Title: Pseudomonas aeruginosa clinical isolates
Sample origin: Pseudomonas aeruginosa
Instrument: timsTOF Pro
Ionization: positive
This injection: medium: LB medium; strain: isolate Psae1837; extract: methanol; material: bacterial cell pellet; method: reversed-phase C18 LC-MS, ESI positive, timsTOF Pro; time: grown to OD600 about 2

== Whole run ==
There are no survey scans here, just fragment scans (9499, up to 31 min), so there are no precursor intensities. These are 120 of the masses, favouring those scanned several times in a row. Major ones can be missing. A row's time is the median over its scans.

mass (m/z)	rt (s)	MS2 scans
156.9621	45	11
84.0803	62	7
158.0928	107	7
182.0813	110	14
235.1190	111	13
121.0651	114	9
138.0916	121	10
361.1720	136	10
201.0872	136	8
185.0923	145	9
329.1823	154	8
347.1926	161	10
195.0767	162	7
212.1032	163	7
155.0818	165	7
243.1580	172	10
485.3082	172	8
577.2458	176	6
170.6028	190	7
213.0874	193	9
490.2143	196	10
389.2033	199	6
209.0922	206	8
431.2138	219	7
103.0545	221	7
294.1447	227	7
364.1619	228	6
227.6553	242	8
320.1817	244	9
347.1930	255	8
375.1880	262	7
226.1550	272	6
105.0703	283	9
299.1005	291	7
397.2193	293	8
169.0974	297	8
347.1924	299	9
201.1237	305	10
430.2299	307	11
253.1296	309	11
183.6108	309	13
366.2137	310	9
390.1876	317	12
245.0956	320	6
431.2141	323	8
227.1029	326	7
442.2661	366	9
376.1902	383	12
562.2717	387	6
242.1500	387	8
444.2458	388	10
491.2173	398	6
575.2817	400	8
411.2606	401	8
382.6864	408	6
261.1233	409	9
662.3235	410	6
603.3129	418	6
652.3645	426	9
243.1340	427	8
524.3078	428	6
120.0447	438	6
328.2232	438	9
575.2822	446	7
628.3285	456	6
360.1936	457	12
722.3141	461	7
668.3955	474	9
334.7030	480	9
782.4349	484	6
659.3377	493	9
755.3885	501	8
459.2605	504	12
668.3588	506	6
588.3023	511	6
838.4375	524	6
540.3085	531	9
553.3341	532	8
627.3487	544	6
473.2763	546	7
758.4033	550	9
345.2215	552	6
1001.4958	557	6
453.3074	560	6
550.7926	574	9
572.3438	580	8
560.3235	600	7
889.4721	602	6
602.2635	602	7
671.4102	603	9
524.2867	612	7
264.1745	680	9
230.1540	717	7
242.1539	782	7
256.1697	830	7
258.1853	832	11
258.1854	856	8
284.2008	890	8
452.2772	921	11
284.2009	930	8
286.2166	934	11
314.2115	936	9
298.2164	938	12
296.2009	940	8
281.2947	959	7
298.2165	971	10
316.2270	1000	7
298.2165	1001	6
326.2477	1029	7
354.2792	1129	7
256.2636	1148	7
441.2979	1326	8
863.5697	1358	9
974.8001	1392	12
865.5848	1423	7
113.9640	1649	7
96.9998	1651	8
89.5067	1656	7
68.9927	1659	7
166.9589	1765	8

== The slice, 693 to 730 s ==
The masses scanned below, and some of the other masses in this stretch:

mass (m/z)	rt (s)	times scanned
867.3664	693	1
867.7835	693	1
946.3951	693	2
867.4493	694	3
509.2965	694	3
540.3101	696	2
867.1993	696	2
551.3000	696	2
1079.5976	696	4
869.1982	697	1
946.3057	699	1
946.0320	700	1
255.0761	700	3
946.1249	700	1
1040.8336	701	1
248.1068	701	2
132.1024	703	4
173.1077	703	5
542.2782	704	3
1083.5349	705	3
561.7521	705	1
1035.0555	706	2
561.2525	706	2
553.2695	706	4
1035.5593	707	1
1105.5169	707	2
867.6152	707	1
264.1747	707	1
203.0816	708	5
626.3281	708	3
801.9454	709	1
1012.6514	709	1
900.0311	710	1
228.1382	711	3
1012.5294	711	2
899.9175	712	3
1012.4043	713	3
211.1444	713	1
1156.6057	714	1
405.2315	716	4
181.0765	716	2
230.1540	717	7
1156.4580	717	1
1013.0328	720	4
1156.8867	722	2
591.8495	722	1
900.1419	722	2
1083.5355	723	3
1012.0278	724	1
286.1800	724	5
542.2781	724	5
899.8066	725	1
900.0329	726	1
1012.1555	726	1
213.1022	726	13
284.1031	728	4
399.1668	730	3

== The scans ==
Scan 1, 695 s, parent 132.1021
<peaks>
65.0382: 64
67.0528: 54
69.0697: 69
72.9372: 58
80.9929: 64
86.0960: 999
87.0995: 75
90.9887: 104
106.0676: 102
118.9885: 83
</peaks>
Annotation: Tentatively Leucine, CC(C)CC(N)C(=O)O or a related isomer (C6H13NO2, [M+H]+). Class: Carboxylic acids and derivatives. This scan alone may not settle the call.
Fragment ions: 86.0960 C5H12N+ (loss of CH2O2) | 69.0697 C5H9+ (loss of CH5NO2) | 65.0382 C5H5+

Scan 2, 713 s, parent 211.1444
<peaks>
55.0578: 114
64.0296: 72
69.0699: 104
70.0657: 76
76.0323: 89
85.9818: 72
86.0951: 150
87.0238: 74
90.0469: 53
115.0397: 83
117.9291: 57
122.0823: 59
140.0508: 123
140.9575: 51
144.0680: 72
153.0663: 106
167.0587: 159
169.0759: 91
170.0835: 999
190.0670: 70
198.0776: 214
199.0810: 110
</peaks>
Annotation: Tentative composition C11H19N2O2+. Some main peaks are unassigned, so the spectrum may be mixed.

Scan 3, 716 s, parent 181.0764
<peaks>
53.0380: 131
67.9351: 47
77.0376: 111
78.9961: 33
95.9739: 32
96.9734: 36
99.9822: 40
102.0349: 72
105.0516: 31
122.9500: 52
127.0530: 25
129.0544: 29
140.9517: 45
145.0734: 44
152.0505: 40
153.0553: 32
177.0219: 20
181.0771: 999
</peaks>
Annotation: Tentative composition C12H9N2+. This scan alone may not settle the call.

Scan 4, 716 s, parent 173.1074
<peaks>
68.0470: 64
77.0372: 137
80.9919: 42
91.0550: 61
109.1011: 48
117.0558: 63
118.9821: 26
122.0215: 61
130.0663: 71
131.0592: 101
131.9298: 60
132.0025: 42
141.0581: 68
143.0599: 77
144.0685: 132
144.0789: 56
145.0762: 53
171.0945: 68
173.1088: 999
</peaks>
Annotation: Composition C11H13N2+; not identified further.

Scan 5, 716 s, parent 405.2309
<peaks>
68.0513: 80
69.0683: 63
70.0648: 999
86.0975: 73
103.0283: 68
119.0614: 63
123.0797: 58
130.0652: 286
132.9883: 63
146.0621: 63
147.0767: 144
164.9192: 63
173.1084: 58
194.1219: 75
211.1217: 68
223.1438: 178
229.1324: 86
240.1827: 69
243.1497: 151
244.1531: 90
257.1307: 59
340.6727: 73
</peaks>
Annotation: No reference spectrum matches. Formula: undetermined. Fragments with one fitting formula: 147.0767 C5H11N2O3+, 130.0652 C9H8N+, 70.0648 C4H8N+. Often a marker: 130.0652 (indole methylene), 70.0648 (proline immonium); isomers are possible.

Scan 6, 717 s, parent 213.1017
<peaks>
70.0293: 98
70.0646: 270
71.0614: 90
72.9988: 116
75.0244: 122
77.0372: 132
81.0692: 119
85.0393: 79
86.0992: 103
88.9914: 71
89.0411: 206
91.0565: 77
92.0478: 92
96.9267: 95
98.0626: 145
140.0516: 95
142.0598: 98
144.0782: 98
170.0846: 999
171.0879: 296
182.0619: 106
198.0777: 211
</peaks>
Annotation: Tentatively Harmine, COc1ccc2c(c1)[nH]c1c(C)nccc12 or a related isomer (C13H12N2O, [M+H]+).

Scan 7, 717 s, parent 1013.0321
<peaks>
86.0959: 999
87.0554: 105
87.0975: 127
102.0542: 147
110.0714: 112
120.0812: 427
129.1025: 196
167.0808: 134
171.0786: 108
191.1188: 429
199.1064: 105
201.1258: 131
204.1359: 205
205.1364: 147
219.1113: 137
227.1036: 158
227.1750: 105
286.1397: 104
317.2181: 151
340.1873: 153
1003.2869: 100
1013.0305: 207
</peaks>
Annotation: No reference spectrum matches. Formula: undetermined. Fragments with one fitting formula: 129.1025 C6H13N2O+, 120.0812 C8H10N+, 110.0714 C5H8N3+, 87.0554 C3H7N2O+, 86.0959 C5H12N+. Often a marker: 120.0812 (phenylalanine immonium), 86.0959 (leucine or isoleucine immonium); isomers are possible.

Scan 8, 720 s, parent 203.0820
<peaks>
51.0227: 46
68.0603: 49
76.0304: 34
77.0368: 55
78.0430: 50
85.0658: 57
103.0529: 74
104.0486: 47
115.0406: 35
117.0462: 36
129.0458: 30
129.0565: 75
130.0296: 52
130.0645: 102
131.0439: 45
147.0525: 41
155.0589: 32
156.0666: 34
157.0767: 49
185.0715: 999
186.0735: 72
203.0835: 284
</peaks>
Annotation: Tentatively Vasicinone, O=c1c2ccccc2nc2n1CCC2O (C11H10N2O2, [M+H]+). This scan alone may not settle the call.
Fragment ions: 203.0835 C11H11N2O2+ (precursor) | 185.0715 C11H9N2O+ (loss of H2O) | 157.0767 C10H9N2+ (loss of CH2O2) | 130.0645 C9H8N+ (loss of C2H3NO2) | 51.0227 C4H3+
Chance of each structure for C11H10N2O2 [M+H]+: Vasicinone, O=c1c2ccccc2nc2n1CCC2O 0.54 | something else 0.46

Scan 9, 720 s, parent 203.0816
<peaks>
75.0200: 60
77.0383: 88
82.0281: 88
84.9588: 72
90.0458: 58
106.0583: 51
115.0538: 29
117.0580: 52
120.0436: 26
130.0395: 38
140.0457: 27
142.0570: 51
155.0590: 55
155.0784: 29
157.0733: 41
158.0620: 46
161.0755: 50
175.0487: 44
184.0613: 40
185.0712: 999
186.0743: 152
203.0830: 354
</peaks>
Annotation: Likely Vasicinone, O=c1c2ccccc2nc2n1CCC2O (C11H10N2O2, [M+H]+). This scan alone may not settle the call.
Fragment ions: 203.0830 C11H11N2O2+ (precursor) | 185.0712 C11H9N2O+ (loss of H2O) | 82.0281 C4H4NO+ | 77.0383 C6H5+ phenyl
Chance of each structure for C11H10N2O2 [M+H]+: Vasicinone, O=c1c2ccccc2nc2n1CCC2O 0.82 | something else 0.18

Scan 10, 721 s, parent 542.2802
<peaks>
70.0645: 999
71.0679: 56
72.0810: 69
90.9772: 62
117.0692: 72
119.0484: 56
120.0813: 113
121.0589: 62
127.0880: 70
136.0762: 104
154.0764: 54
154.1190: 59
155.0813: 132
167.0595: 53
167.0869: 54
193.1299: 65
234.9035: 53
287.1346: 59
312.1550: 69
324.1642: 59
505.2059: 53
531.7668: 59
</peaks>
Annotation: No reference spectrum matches. Formula: undetermined. Fragments with one fitting formula: 136.0762 C8H10NO+, 120.0813 C8H10N+, 72.0810 C4H10N+, 70.0645 C4H8N+. Often a marker: 70.0645 (proline immonium); isomers are possible.

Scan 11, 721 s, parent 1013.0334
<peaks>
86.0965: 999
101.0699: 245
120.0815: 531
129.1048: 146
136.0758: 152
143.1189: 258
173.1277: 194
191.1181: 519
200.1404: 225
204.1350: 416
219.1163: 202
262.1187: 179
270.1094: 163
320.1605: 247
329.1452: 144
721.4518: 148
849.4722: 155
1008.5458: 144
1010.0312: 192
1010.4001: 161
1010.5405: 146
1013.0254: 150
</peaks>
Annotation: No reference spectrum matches. Formula: undetermined. Fragments with one fitting formula: 136.0758 C8H10NO+, 120.0815 C8H10N+, 86.0965 C5H12N+. Often a marker: 136.0758 (tyrosine immonium), 120.0815 (phenylalanine immonium), 86.0965 (leucine or isoleucine immonium); isomers are possible.

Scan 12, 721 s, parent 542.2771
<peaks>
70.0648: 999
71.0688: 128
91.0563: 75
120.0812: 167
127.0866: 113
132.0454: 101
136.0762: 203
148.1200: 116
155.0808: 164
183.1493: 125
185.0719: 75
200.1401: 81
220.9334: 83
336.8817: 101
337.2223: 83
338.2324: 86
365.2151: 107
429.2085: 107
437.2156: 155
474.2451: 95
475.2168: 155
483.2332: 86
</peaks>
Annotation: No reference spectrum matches. Formula: undetermined. Fragments with one fitting formula: 136.0762 C8H10NO+, 127.0866 C6H11N2O+, 120.0812 C8H10N+, 70.0648 C4H8N+. Often a marker: 136.0762 (tyrosine immonium), 120.0812 (phenylalanine immonium), 70.0648 (proline immonium); isomers are possible.

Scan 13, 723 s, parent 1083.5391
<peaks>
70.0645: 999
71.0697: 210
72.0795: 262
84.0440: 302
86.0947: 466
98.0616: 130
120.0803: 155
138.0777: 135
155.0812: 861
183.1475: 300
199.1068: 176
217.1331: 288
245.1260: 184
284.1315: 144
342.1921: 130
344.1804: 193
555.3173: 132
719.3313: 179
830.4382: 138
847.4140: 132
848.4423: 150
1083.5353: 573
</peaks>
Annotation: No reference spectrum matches. Formula: undetermined. Fragments with one fitting formula: 138.0777 C5H8N5+, 120.0803 C8H10N+, 84.0440 C4H6NO+, 70.0645 C4H8N+. Often a marker: 120.0803 (phenylalanine immonium), 84.0440 (glutamate or glutamine fragment), 70.0645 (proline immonium); isomers are possible.

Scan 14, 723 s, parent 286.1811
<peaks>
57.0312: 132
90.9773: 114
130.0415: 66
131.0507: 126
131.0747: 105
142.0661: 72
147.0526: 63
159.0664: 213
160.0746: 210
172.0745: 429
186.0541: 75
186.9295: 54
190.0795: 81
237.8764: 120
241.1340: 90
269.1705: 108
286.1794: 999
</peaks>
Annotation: Tentative composition C18H24NO2+. This scan alone may not settle the call.

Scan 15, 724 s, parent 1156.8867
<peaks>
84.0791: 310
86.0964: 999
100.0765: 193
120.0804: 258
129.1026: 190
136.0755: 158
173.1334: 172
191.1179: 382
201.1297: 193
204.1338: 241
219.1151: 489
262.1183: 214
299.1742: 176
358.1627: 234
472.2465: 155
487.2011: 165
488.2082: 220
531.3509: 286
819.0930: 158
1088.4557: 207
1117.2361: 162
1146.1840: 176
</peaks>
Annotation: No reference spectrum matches. Formula: undetermined. Fragments with one fitting formula: 173.1334 C13H17+, 129.1026 C6H13N2O+, 120.0804 C8H10N+, 100.0765 C5H10NO+, 86.0964 C5H12N+. Often a marker: 120.0804 (phenylalanine immonium), 86.0964 (leucine or isoleucine immonium); isomers are possible.

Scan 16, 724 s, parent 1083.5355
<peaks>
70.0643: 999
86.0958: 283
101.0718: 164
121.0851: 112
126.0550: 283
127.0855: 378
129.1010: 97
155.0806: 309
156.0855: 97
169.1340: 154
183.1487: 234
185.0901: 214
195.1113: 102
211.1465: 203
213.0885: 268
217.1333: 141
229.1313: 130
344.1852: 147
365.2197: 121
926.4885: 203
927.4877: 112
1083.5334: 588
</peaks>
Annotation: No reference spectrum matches. Formula: undetermined. Fragments with one fitting formula: 169.1340 C9H17N2O+, 126.0550 C6H8NO2+, 101.0718 C4H9N2O+.

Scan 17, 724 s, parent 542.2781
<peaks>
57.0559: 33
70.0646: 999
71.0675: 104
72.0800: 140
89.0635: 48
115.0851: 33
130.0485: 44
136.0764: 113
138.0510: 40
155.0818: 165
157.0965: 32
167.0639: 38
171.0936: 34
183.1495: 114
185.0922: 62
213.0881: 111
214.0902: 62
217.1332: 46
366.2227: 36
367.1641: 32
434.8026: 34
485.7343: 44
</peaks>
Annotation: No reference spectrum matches. Formula: undetermined. Fragments with one fitting formula: 155.0818 C7H11N2O2+, 136.0764 C8H10NO+, 70.0646 C4H8N+. Often a marker: 70.0646 (proline immonium); isomers are possible.

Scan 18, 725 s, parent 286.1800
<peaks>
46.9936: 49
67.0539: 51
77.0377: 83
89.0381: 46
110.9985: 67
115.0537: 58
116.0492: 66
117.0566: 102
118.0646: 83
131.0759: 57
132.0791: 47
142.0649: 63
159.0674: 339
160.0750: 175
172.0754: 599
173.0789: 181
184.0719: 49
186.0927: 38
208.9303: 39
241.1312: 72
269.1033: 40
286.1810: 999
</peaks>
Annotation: Likely formula C18H23NO2 ([M+H]+, ion C18H24NO2+). This scan alone may not settle the call.
Fragment ions: 286.1810 C18H24NO2+ (precursor) | 172.0754 C11H10NO+ | 160.0750 C10H10NO+ | 159.0674 C10H9NO+• | 142.0649 C10H8N+ | 118.0646 C8H8N+ | 117.0566 C8H7N+• | 116.0492 C8H6N+ | 115.0537 C9H7+ | 89.0381 C7H5+ | 77.0377 C6H5+ | 67.0539 C5H7+

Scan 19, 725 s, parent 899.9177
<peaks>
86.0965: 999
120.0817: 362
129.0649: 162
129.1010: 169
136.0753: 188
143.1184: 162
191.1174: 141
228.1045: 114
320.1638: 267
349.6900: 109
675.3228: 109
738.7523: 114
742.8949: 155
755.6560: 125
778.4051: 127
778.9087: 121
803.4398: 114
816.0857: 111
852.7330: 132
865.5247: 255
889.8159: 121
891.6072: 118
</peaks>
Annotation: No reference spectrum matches. Formula: undetermined. Fragments with one fitting formula: 143.1184 C7H15N2O+, 86.0965 C5H12N+. Often a marker: 86.0965 (leucine or isoleucine immonium); isomers are possible.

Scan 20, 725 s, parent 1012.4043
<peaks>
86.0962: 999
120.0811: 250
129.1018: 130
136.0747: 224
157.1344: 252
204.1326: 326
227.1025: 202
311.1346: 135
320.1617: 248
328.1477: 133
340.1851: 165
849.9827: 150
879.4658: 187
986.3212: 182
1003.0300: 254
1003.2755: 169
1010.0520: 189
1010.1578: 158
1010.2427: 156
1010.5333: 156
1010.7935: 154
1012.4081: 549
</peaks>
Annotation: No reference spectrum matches. Formula: undetermined. Fragments with one fitting formula: 157.1344 C8H17N2O+, 120.0811 C8H10N+, 86.0962 C5H12N+. Often a marker: 120.0811 (phenylalanine immonium), 86.0962 (leucine or isoleucine immonium); isomers are possible.

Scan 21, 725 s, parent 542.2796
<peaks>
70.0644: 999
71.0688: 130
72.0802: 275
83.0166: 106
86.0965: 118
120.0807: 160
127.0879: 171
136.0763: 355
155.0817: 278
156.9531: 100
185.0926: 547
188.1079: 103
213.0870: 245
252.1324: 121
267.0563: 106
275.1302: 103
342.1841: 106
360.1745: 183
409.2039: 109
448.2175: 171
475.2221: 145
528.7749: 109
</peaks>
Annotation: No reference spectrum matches. Formula: undetermined. Fragments with one fitting formula: 155.0817 C7H11N2O2+, 136.0763 C8H10NO+, 120.0807 C8H10N+, 86.0965 C5H12N+, 72.0802 C4H10N+. Often a marker: 136.0763 (tyrosine immonium), 120.0807 (phenylalanine immonium); isomers are possible.

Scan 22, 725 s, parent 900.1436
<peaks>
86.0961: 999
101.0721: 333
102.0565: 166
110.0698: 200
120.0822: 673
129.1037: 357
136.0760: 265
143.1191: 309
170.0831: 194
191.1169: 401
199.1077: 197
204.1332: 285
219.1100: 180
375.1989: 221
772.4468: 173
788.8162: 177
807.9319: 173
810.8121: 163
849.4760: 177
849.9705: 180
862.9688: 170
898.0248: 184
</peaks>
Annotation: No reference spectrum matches. Formula: undetermined. Fragments with one fitting formula: 136.0760 C8H10NO+, 86.0961 C5H12N+. Often a marker: 136.0760 (tyrosine immonium), 86.0961 (leucine or isoleucine immonium); isomers are possible.

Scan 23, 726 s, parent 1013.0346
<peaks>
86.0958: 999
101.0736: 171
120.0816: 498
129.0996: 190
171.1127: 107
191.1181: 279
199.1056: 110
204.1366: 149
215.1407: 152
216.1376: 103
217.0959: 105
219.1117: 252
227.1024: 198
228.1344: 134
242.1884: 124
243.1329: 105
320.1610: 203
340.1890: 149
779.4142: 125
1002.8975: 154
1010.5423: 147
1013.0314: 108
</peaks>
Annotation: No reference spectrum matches. Formula: undetermined. Fragments with one fitting formula: 120.0816 C8H10N+, 86.0958 C5H12N+. Often a marker: 120.0816 (phenylalanine immonium), 86.0958 (leucine or isoleucine immonium); isomers are possible.

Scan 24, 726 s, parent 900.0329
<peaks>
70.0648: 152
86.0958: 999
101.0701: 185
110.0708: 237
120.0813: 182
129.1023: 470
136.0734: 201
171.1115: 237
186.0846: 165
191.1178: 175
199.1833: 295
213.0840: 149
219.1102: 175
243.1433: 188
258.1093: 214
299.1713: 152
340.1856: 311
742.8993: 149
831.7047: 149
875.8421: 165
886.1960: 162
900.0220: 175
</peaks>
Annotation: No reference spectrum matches. Formula: undetermined. Fragments with one fitting formula: 129.1023 C6H13N2O+, 120.0813 C8H10N+, 110.0708 C5H8N3+, 70.0648 C4H8N+. Often a marker: 120.0813 (phenylalanine immonium), 110.0708 (histidine immonium), 70.0648 (proline immonium); isomers are possible.

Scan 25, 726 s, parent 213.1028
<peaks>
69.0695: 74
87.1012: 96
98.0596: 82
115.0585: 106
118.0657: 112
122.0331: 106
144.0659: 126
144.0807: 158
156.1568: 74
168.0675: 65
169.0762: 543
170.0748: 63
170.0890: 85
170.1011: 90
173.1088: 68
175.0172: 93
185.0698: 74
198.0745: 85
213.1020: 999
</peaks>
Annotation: Likely formula C13H12N2O ([M+H]+, ion C13H13N2O+).

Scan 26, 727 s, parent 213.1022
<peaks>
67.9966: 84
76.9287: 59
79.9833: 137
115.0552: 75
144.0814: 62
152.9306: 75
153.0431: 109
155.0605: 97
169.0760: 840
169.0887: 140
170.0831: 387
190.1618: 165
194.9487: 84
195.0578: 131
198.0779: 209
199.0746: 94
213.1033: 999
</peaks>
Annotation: Composition C13H13N2O+; not identified further. This scan alone may not settle the call.

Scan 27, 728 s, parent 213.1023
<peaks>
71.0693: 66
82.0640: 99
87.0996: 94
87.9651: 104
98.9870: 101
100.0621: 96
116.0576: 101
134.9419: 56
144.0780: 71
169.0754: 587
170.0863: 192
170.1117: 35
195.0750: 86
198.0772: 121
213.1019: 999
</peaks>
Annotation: Tentatively Harmine, COc1ccc2c(c1)[nH]c1c(C)nccc12 or a related isomer (C13H12N2O, [M+H]+).

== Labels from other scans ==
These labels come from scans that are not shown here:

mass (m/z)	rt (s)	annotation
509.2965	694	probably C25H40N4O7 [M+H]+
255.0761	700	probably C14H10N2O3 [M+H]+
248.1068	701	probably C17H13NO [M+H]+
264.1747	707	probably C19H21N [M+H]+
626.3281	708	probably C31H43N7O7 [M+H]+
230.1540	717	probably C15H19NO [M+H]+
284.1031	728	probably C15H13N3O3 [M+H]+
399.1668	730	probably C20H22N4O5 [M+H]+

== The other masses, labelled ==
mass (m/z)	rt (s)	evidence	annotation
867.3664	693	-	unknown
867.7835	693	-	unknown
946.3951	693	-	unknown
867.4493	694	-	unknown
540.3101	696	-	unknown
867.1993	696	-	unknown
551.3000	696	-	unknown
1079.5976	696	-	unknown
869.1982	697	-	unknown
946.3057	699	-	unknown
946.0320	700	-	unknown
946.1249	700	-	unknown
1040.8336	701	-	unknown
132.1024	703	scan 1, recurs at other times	tentatively Leucine or an isomer, C6H13NO2 [M+H]+ (perhaps background, or a peak's tail)
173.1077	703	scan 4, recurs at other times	probably C11H13N2+ (perhaps background, or a peak's tail)
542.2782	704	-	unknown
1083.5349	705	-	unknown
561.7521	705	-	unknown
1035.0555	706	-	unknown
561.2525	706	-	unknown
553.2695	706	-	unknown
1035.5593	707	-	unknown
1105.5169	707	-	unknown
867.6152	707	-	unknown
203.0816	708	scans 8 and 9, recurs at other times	likely Vasicinone, C11H10N2O2 [M+H]+ (perhaps background, or a peak's tail)
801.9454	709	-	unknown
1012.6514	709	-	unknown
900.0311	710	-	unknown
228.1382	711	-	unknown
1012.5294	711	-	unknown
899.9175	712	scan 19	unknown
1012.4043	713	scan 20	unknown
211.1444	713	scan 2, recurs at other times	tentatively C11H19N2O2+ (the spectrum may be mixed) (perhaps background, or a peak's tail)
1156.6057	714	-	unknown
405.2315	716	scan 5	unknown
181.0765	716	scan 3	tentatively C12H9N2+
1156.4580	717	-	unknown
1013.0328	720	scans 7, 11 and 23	unknown
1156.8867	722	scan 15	unknown
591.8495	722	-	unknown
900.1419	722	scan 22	unknown
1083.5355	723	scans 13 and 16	unknown
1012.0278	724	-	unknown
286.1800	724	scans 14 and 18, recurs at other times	probably C18H23NO2 [M+H]+ (perhaps background, or a peak's tail)
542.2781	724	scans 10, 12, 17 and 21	unknown
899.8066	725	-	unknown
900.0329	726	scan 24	unknown
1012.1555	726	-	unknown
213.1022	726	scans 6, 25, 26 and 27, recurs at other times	tentatively Harmine or an isomer, C13H12N2O [M+H]+ (perhaps background, or a peak's tail)